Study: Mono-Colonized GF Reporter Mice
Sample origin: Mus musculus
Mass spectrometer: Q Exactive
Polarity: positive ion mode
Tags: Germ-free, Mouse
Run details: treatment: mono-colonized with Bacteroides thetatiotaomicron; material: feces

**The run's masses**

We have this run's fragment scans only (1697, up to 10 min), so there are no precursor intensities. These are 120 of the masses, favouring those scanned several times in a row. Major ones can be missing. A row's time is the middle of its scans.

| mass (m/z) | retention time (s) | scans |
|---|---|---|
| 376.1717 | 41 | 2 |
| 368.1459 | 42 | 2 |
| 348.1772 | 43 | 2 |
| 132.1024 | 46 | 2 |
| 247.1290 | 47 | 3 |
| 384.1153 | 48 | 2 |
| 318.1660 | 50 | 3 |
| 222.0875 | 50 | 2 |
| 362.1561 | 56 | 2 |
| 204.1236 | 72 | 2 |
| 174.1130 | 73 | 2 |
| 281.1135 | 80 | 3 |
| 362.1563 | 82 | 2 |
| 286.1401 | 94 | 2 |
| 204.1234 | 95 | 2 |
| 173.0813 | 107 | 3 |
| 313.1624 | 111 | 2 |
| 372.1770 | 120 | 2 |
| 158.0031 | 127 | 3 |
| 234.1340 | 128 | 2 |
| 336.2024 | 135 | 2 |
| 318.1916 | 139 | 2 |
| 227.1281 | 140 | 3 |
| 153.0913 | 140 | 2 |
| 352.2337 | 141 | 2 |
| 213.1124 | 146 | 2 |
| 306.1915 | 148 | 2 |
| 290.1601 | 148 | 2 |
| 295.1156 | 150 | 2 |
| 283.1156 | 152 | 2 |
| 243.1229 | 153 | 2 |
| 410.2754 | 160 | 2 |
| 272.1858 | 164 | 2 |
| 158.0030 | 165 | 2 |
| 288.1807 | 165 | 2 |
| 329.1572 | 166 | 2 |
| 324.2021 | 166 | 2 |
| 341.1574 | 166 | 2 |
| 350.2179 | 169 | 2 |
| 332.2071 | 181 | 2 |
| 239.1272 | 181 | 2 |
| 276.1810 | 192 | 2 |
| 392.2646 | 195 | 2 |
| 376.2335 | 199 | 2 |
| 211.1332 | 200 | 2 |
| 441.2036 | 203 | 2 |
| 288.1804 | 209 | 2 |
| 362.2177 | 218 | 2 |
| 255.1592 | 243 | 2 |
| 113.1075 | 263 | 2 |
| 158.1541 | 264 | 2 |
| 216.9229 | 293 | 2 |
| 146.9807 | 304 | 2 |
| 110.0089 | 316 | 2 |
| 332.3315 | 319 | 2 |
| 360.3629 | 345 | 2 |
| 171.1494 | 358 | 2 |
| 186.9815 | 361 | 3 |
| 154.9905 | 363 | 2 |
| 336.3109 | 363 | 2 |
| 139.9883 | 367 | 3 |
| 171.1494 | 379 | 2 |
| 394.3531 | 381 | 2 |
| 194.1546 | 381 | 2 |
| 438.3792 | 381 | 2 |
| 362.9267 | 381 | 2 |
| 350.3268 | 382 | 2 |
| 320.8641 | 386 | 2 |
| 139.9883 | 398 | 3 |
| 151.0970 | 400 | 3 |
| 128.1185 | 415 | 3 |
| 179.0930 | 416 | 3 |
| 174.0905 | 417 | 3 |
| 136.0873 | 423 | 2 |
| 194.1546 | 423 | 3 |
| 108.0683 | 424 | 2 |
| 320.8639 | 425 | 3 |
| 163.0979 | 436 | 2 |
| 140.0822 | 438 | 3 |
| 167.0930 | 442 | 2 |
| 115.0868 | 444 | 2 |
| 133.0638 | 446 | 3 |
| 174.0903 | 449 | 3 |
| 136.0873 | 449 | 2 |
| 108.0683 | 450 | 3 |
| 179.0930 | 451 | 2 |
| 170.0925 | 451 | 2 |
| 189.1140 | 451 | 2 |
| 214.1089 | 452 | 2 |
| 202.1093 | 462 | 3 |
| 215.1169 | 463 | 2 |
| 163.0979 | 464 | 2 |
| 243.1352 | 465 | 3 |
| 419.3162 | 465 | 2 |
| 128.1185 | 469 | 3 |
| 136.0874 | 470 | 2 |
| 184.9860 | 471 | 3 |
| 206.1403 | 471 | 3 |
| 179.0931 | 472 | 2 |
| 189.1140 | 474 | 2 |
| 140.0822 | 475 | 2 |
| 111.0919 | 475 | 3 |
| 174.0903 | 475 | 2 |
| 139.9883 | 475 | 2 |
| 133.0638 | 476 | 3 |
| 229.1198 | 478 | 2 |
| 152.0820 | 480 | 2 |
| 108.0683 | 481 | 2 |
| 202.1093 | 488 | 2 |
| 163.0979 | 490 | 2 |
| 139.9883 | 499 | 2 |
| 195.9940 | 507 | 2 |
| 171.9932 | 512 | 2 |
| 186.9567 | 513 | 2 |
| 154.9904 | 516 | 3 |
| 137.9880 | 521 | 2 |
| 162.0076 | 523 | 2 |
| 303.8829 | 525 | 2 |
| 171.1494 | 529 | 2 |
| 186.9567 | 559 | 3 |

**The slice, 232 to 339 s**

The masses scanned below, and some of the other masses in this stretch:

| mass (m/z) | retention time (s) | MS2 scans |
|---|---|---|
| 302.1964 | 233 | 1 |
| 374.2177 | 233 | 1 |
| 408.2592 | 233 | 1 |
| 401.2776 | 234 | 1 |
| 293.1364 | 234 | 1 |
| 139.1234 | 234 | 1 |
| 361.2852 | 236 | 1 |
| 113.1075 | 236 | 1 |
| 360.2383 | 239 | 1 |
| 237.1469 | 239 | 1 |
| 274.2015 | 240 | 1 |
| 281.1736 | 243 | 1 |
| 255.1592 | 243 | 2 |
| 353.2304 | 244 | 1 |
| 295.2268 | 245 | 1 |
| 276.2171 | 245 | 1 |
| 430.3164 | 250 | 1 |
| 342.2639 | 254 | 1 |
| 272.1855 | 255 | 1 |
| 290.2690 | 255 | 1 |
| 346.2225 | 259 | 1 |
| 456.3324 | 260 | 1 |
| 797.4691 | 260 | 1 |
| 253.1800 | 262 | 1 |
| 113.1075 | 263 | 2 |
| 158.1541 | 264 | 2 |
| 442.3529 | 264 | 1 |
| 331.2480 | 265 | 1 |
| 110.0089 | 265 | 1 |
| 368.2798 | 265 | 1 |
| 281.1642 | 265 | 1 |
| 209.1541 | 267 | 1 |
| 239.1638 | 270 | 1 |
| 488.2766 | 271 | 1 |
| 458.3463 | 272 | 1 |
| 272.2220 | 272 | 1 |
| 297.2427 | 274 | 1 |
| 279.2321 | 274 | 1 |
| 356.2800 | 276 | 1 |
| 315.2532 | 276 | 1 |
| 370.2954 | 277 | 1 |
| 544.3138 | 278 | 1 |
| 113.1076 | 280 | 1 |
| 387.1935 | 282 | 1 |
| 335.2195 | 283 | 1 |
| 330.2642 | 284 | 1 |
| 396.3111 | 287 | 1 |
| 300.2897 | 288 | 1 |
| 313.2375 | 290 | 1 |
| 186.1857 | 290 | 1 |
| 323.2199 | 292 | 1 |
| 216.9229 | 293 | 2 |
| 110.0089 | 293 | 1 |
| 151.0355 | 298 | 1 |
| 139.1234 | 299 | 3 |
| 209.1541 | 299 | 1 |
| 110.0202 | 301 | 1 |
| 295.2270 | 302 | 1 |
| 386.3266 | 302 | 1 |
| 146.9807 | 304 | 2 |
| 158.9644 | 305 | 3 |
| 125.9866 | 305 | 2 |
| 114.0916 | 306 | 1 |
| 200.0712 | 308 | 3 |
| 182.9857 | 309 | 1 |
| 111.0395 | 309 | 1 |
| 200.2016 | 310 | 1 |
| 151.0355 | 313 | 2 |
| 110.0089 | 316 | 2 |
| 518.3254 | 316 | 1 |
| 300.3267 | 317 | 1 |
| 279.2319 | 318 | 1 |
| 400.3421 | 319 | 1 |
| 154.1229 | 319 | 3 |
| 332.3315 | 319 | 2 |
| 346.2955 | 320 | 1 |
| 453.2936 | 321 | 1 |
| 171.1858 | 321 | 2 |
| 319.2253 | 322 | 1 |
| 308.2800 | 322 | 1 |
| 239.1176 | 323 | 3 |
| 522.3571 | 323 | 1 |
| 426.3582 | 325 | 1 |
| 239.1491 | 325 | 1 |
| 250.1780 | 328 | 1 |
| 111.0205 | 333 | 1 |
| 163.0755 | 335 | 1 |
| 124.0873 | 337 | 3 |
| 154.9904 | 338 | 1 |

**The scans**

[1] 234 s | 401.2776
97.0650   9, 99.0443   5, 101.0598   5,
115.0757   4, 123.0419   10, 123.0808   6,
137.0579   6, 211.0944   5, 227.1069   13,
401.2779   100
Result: Tentative composition C22H38N2NaO3+. Another ion of the same compound would help confirm this.
Fragment ions: 97.0650: C6H9O+ | 99.0443: C5H7O2+ | 101.0598: C5H9O2+ | 115.0757: C6H11O2+ | 123.0419: C5H8NaO2+ | 123.0808: C8H11O+ | 137.0579: C6H10NaO2+ | 401.2779: precursor

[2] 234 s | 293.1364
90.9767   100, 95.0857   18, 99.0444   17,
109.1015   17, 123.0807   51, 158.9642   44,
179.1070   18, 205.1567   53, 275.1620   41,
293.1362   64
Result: Ion C14H22NaO5+, likely [M+Na]+ of C14H22O5; structure open. Another ion of the same compound would help confirm this.
Fragment ions: 95.0857: C7H11+ | 99.0444: C5H7O2+ | 109.1015: C8H13+ | 123.0807: C8H11O+ | 179.1070: C11H15O2+ | 205.1567: C12H22NaO+ (loss of C2O4) | 293.1362: precursor

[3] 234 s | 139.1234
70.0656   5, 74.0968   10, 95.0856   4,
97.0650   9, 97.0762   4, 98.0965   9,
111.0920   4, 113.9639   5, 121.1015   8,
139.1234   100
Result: Tentative composition C8H15N2+. A better scan would help confirm this.

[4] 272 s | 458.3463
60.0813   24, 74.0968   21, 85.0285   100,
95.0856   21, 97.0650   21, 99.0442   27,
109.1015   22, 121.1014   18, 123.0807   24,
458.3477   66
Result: CAR 18:1;O2, C25H47NO6, [M+H]+; acylcarnitine by its class-specific fragments.
Fragment ions: 60.0813: C3H10N+ | 74.0968: C4H12N+ | 85.0285: C4H5O2+ | 95.0856: C7H11+ | 97.0650: C6H9O+ | 99.0442: C5H7O2+ | 109.1015: C8H13+ | 121.1014: C9H13+ | 123.0807: C8H11O+ | 458.3477: precursor

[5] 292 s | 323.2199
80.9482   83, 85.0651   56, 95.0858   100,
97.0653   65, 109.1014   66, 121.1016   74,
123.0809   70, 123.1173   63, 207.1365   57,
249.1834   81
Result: Ion C17H32NaO4+, likely [M+Na]+ of C17H32O4; structure open. Another ion of the same compound would help confirm this.
Fragment ions: 85.0651: C5H9O+ | 95.0858: C7H11+ | 97.0653: C6H9O+ | 109.1014: C8H13+ | 121.1016: C9H13+ | 123.0809: C8H11O+ | 123.1173: C9H15+ | 207.1365: C11H20NaO2+ | 249.1834: C14H26NaO2+ (loss of C3H6O2)

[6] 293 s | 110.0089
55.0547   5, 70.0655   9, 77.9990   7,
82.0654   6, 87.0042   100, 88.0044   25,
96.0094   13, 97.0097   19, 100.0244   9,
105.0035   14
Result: Reads as magnesium adduct ion (MgC3H4NO2+).

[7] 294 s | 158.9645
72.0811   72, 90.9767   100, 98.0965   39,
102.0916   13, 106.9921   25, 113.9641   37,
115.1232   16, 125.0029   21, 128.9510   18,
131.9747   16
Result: Unknown.

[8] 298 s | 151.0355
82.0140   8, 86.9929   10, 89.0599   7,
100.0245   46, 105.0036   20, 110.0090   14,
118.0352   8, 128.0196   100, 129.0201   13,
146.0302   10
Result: Reads as magnesium adduct ion (MgC5H7N2O2+).

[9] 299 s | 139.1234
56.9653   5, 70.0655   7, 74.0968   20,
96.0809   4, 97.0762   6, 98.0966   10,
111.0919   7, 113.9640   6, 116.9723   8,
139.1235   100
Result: Tentative composition C8H15N2+. This spectrum alone may not be enough to confirm it.
Fragment ions: 70.0655: C4H8N+ (loss of C4H7N) | 74.0968: C4H12N+ (loss of C4H3N) | 96.0809: C6H10N+ (loss of C2H5N) | 97.0762: C5H9N2+ (loss of C3H6) | 98.0966: C6H12N+ (loss of C2H3N) | 111.0919: C6H11N2+ (loss of C2H4) | 139.1235: precursor

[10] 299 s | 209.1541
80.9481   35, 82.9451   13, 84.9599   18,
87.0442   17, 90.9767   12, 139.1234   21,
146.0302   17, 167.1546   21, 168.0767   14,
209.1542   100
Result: Fragments with one fitting formula: 167.1546 C10H19N2+, 139.1234 C8H15N2+, 87.0442 C4H7O2+.

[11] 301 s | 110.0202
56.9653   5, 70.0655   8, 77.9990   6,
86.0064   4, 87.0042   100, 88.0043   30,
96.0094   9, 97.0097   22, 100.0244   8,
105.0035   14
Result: Likely inorganic or metal-containing ion.

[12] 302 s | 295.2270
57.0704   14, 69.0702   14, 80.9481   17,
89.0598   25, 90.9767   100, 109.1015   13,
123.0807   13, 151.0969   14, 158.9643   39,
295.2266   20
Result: The ion is C18H31O3+. Some main peaks are unassigned, so the spectrum may be mixed.

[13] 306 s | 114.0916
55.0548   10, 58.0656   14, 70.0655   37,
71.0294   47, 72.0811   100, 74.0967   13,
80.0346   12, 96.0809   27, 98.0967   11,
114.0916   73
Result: Ion C6H12NO+, likely [M+H]+ of C6H11NO; structure open.
Fragment ions: 55.0548: C4H7+ (loss of C2H5NO) | 58.0656: C3H8N+ (loss of C3H4O) | 70.0655: C4H8N+ (loss of C2H4O) | 72.0811: C4H10N+ (loss of C2H2O) | 96.0809: C6H10N+ (loss of H2O) | 114.0916: precursor
Chance of each structure for C6H11NO [M+H]+: 0.08 3-iminohexan-2-one, CCCC(=N)C(C)=O | 0.05 2-Acetylpyrrolidine, CC(=O)C1CCCN1 | 0.03 5-iminohexan-2-one, CC(=N)CCC(C)=O | 0.84 not listed

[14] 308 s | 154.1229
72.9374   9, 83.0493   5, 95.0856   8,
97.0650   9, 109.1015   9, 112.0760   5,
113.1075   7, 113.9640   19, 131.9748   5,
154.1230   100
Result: Tentative composition C9H16NO+.

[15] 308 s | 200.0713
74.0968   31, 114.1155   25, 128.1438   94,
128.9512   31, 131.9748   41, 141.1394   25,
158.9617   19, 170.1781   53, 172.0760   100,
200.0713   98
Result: Tentative composition C12H10NO2+. This spectrum alone may not be enough to confirm it. Some main peaks are unassigned, so the spectrum may be mixed.

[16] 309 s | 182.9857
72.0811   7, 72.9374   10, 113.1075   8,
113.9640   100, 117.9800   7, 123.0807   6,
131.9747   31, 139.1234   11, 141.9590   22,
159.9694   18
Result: Likely inorganic or metal-containing ion.

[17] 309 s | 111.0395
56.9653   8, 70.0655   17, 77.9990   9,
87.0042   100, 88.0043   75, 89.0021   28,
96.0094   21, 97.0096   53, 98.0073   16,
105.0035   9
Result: Unassigned.

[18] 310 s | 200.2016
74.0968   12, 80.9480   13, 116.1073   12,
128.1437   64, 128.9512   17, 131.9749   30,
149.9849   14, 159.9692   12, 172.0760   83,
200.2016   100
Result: The ion is C12H26NO+. A better scan would help confirm this.

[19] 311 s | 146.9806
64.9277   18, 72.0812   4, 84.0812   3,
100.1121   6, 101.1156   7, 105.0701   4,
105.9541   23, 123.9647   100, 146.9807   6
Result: Likely inorganic or metal-containing ion. A better scan would help confirm this.

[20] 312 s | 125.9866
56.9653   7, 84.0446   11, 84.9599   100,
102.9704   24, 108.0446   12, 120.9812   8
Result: Reads as calcium adduct ion (CaC3H4NO2+).

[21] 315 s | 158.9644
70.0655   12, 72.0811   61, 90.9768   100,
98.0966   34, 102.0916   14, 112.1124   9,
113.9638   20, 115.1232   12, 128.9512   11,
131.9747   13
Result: Unassigned.

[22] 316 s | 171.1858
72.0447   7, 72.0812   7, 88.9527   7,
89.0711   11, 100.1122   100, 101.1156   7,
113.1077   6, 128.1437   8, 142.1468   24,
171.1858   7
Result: Ion C10H23N2+, likely [M+H]+ of C10H22N2; structure open.
Fragment ions: 72.0812: C4H10N+ (loss of C6H13N) | 100.1122: C6H14N+ (loss of C4H9N) | 113.1077: C6H13N2+ (loss of C4H10) | 128.1437: C8H18N+ (loss of C2H5N) | 171.1858: precursor
Chance of each structure for C10H22N2 [M+H]+: 0.17 N,N,N',N'-tetraethylethene-1,2-diamine, CCN(C=CN(CC)CC)CC | 0.83 not listed

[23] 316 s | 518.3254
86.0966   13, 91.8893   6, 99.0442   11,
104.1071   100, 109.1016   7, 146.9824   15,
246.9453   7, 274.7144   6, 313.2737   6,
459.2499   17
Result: Probably LPC 16:0, C24H50NO7P, as [M+Na]+.
Fragment ions: 86.0966: C5H12N+ | 99.0442: C5H7O2+ | 104.1071: C5H14NO+ | 109.1016: C8H13+ | 146.9824: C2H5NaO4P+ | 313.2737: C19H37O3+ | 459.2499: C21H41NaO7P+ (loss of C3H9N)

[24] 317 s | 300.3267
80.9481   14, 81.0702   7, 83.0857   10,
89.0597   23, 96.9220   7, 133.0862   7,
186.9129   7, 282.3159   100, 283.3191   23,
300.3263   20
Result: Tentatively the lipid SPB 19:0;O (C19H41NO, [M+H]+).
Fragment ions: 81.0702: C6H9+ | 83.0857: C6H11+ | 282.3159: C19H40N+ (loss of H2O) | 300.3263: precursor

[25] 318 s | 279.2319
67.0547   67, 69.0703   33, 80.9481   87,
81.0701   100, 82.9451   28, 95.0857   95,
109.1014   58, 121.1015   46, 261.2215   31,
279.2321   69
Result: Tentatively the lipid FA 18:2;O (C18H32O3, [M+H-H2O]+).
Fragment ions: 67.0547: C5H7+ | 69.0703: C5H9+ | 81.0701: C6H9+ | 95.0857: C7H11+ | 109.1014: C8H13+ | 121.1015: C9H13+ | 261.2215: C18H29O+ (loss of H2O) | 279.2321: precursor

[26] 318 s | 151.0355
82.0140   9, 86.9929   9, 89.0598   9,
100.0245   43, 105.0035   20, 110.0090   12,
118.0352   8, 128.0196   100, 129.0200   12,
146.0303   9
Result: Reads as magnesium adduct ion (MgC5H7N2O2+).

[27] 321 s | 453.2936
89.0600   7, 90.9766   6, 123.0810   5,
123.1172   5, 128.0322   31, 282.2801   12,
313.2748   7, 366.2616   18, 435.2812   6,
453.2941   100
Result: Tentative composition C22H42N2NaO6+. A better scan would help confirm this.
Fragment ions: 123.0810: C8H11O+ | 123.1172: C9H15+ | 128.0322: C3H7NNaO3+ | 282.2801: C18H36NO+ | 313.2748: C19H37O3+ | 366.2616: C19H37NNaO4+ (loss of C3H5NO2) | 453.2941: precursor

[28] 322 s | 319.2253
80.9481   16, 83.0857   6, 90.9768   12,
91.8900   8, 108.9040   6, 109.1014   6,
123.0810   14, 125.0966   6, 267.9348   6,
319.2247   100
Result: The ion is C18H32NaO3+. Another ion of the same compound would help confirm this.

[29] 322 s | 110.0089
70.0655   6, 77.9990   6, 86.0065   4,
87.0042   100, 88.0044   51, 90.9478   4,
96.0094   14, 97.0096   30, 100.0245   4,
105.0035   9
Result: Reads as magnesium adduct ion (MgC3H4NO2+).

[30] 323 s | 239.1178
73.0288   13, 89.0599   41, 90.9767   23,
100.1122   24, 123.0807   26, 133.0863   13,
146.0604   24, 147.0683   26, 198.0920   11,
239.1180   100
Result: Tentative composition C15H15N2O+. This spectrum alone may not be enough to confirm it.

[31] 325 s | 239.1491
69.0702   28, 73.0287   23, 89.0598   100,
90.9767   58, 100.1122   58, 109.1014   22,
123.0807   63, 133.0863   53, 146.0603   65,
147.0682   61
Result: [M+H]+ of C10H22O6; best candidate, uncertain: pentaethylene glycol, OCCOCCOCCOCCOCCO. Class: Organooxygen compounds.
Fragment ions: 69.0702: C5H9+ | 73.0287: C3H5O2+ | 89.0598: C4H9O2+ | 109.1014: C8H13+ | 123.0807: C8H11O+ | 133.0863: C6H13O3+
Chance of each structure for C10H22O6 [M+H]+: 0.69 pentaethylene glycol, OCCOCCOCCOCCOCCO | 0.31 not listed

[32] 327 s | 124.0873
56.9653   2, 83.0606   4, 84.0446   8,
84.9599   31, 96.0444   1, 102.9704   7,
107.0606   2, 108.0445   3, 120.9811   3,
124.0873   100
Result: Tentative composition C6H10N3+. May be an in-source fragment.

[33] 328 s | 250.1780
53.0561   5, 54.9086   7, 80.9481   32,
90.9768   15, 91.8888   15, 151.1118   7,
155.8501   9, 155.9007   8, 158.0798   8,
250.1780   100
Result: The ion is C13H25NNaO2+. Another ion of the same compound would help confirm this.

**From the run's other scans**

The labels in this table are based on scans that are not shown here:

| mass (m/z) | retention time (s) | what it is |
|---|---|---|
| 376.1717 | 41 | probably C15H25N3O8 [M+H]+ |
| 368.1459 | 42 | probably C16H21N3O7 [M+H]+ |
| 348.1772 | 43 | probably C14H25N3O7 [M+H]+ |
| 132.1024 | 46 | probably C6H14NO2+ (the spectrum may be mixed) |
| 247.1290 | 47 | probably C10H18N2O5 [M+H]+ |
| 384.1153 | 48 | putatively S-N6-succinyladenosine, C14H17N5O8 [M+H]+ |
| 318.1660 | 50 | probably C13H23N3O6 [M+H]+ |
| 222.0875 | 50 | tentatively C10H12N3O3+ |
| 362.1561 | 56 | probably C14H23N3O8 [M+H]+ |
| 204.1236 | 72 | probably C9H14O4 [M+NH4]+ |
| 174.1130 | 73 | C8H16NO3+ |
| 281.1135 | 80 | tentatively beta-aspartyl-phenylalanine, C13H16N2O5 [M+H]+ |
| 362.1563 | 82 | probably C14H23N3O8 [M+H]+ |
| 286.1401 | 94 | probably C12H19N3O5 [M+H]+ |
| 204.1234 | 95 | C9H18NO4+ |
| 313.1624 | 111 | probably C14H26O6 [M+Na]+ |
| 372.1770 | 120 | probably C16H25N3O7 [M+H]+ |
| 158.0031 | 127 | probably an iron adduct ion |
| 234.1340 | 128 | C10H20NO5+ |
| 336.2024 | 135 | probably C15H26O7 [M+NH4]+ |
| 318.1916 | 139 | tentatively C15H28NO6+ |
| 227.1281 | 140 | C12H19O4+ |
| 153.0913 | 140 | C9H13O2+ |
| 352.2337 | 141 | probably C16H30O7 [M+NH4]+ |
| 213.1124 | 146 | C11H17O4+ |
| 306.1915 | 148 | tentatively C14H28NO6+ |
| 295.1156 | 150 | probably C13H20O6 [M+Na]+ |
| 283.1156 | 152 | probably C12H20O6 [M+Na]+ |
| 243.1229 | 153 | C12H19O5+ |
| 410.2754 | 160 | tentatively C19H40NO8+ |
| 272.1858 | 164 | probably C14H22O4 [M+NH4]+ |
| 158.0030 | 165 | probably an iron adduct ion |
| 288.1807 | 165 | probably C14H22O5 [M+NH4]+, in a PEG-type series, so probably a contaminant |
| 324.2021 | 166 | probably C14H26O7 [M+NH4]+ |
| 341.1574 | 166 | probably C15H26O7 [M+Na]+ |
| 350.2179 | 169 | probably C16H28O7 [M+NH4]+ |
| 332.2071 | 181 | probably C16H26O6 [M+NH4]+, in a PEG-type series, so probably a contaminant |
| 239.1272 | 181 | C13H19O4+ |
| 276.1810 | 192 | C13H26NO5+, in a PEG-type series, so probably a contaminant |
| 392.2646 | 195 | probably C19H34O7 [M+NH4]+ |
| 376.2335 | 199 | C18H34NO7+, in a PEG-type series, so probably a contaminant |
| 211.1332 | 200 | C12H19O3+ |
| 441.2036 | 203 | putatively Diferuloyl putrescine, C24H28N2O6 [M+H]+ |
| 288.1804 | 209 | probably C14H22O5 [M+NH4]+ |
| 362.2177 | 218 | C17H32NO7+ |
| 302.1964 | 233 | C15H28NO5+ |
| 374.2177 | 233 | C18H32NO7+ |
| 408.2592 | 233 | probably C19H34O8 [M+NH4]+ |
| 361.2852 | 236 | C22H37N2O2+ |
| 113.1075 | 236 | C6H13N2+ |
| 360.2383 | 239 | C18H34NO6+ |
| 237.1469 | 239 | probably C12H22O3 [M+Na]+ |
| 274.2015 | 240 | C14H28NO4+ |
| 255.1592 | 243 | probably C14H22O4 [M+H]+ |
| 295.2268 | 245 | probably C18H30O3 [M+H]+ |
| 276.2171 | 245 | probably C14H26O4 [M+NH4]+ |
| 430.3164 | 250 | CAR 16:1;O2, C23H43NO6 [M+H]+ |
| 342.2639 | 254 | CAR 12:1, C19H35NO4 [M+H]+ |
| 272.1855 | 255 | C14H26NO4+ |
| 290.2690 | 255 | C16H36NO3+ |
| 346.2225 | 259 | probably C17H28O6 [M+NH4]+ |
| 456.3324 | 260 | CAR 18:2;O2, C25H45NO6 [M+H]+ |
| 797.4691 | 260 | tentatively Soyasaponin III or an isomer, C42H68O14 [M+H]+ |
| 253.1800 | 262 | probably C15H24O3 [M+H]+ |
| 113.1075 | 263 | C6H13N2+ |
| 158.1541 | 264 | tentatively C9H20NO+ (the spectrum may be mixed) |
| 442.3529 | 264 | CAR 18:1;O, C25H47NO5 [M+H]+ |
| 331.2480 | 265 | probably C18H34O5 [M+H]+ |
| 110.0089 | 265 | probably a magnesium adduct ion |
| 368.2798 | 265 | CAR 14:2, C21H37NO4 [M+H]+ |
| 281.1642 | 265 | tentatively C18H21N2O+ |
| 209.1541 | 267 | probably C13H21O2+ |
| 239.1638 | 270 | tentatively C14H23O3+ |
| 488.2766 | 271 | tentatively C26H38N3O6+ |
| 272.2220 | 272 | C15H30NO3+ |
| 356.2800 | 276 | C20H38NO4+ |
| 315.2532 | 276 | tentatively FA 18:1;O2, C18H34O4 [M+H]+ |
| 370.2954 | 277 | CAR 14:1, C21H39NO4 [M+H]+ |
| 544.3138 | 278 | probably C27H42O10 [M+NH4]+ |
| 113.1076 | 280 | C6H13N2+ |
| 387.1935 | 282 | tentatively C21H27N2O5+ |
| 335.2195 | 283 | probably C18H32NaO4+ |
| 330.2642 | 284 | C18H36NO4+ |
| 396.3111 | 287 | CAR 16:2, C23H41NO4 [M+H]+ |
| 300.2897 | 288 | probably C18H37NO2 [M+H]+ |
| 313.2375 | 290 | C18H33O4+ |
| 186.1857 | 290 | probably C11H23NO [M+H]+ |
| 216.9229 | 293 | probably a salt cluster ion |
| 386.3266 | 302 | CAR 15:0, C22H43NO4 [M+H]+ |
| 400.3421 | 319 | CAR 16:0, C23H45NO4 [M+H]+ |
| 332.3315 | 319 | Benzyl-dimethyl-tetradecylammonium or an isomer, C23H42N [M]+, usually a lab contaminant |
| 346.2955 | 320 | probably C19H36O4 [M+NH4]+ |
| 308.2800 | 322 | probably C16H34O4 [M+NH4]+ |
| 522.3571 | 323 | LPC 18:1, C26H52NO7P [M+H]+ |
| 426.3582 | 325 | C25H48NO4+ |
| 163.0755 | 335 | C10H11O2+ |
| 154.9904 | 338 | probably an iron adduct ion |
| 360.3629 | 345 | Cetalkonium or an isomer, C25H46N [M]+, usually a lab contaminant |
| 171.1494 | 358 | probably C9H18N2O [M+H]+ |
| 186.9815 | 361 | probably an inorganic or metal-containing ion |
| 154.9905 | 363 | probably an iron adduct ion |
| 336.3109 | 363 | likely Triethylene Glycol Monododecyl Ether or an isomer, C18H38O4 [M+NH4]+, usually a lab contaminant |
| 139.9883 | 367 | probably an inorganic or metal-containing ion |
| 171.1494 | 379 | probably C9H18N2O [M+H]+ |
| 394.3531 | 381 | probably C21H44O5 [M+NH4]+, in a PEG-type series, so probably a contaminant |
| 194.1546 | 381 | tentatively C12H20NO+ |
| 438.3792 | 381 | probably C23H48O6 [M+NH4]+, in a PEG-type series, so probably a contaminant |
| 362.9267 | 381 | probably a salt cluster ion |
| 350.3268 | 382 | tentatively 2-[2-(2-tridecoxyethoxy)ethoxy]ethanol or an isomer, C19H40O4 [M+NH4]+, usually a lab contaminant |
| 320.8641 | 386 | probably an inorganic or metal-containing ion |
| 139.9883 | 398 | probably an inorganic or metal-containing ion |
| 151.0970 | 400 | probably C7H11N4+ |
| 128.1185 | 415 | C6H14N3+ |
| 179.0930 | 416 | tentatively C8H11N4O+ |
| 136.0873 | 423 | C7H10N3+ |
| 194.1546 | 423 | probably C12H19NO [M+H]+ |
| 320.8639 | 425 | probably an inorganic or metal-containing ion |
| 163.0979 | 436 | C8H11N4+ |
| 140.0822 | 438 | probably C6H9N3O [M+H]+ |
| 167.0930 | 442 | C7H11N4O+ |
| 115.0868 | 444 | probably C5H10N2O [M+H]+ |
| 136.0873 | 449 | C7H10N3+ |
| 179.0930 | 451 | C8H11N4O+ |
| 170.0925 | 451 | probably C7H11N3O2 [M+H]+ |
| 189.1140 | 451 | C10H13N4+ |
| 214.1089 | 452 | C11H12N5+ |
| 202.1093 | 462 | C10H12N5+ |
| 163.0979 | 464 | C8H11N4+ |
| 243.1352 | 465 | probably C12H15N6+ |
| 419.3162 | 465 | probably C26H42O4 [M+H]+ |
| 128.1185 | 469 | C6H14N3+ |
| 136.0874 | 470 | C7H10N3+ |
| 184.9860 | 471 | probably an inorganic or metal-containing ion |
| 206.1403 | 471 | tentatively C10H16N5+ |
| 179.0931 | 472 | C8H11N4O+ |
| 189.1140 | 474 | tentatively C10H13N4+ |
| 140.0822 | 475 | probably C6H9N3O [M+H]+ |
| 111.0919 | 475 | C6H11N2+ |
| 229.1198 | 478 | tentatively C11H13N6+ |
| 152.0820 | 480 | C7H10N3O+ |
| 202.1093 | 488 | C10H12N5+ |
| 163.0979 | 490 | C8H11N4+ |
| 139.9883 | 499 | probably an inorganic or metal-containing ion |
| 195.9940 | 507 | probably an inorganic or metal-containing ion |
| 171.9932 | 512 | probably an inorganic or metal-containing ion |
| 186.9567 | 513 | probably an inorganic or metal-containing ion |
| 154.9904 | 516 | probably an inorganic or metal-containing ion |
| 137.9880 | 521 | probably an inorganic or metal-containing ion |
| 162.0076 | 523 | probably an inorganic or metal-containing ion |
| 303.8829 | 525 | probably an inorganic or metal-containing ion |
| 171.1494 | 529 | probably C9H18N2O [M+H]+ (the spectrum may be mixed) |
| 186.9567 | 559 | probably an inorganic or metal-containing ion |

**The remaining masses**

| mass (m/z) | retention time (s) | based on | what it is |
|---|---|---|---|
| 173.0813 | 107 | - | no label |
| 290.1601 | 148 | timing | probably [M+NH4]+ of the molecule that gives 295.1156 (C13H20O6) |
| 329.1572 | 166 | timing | probably [M+Na]+ of the molecule that gives 324.2021 (C14H26O7) |
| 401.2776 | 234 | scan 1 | tentatively C22H38N2NaO3+ |
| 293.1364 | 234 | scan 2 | probably C14H22O5 [M+Na]+ |
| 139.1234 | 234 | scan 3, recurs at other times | tentatively C8H15N2+ (perhaps background, or a peak's tail) |
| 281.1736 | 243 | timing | probably [M+Na]+ of the molecule that gives 276.2171 (C14H26O4) |
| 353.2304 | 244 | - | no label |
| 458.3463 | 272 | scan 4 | CAR 18:1;O2, C25H47NO6 [M+H]+ |
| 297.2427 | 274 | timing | probably [M+H-H2O]+ of the molecule that gives 315.2532 (tentatively FA 18:1;O2) |
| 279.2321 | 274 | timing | probably [M+H-2H2O]+ of the molecule that gives 315.2532 (tentatively FA 18:1;O2) |
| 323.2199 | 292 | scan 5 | probably C17H32O4 [M+Na]+ |
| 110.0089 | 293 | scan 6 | probably a magnesium adduct ion |
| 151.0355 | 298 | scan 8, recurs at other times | probably a magnesium adduct ion (perhaps background, or a peak's tail) |
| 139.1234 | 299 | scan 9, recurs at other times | tentatively C8H15N2+ (perhaps background, or a peak's tail) |
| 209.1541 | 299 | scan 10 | no label |
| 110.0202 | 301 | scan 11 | probably an inorganic or metal-containing ion |
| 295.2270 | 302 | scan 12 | probably C18H31O3+ (the spectrum may be mixed) |
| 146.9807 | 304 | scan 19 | probably an inorganic or metal-containing ion |
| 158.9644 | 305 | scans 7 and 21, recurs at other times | no label (perhaps background, or a peak's tail) |
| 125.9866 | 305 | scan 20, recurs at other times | probably a calcium adduct ion (perhaps background, or a peak's tail) |
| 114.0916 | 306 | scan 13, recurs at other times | probably C6H11NO [M+H]+ (perhaps background, or a peak's tail) |
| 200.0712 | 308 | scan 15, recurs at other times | tentatively C12H10NO2+ (the spectrum may be mixed) (perhaps background, or a peak's tail) |
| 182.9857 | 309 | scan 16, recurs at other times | probably an inorganic or metal-containing ion (perhaps background, or a peak's tail) |
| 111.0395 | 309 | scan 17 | no label |
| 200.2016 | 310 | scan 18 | probably C12H26NO+ |
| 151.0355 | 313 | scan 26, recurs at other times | probably a magnesium adduct ion (perhaps background, or a peak's tail) |
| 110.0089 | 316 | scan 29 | probably a magnesium adduct ion |
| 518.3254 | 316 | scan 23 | likely LPC 16:0, C24H50NO7P [M+Na]+ |
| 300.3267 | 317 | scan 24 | tentatively SPB 19:0;O, C19H41NO [M+H]+ |
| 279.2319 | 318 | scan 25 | tentatively FA 18:2;O, C18H32O3 [M+H-H2O]+ |
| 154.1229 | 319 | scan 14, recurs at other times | tentatively C9H16NO+ (perhaps background, or a peak's tail) |
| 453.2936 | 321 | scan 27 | tentatively C22H42N2NaO6+ |
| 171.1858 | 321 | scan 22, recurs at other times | probably C10H22N2 [M+H]+ (perhaps background, or a peak's tail) |
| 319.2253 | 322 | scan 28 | probably C18H32NaO3+ |
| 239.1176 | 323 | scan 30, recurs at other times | tentatively C15H15N2O+ (perhaps background, or a peak's tail) |
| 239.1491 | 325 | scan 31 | tentatively pentaethylene glycol, C10H22O6 [M+H]+, usually a lab contaminant |
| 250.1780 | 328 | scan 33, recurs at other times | probably C13H25NNaO2+ (perhaps background, or a peak's tail) |
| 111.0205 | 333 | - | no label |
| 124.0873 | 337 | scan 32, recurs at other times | tentatively C6H10N3+ (perhaps background, or a peak's tail) |
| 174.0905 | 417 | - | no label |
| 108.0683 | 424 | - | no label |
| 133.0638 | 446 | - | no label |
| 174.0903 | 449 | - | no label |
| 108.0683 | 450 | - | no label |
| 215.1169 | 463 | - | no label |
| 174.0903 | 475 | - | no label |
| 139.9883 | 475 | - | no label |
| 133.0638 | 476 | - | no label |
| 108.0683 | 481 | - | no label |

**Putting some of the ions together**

- At 150 s, 2 masses probably come from one molecule, C13H20O6: 295.1156 [M+Na]+ and 290.1601 [M+NH4]+.
- At 166 s, 2 masses probably come from one molecule, C14H26O7: 324.2021 [M+NH4]+ and 329.1572 [M+Na]+.
- At 245 s, 2 masses probably come from one molecule, C14H26O4: 276.2171 [M+NH4]+ and 281.1736 [M+Na]+.
- At 276 s, 3 masses probably come from one molecule, tentatively FA 18:1;O2 (C18H34O4): 315.2532 [M+H]+, 297.2427 [M+H-H2O]+ and 279.2321 [M+H-2H2O]+.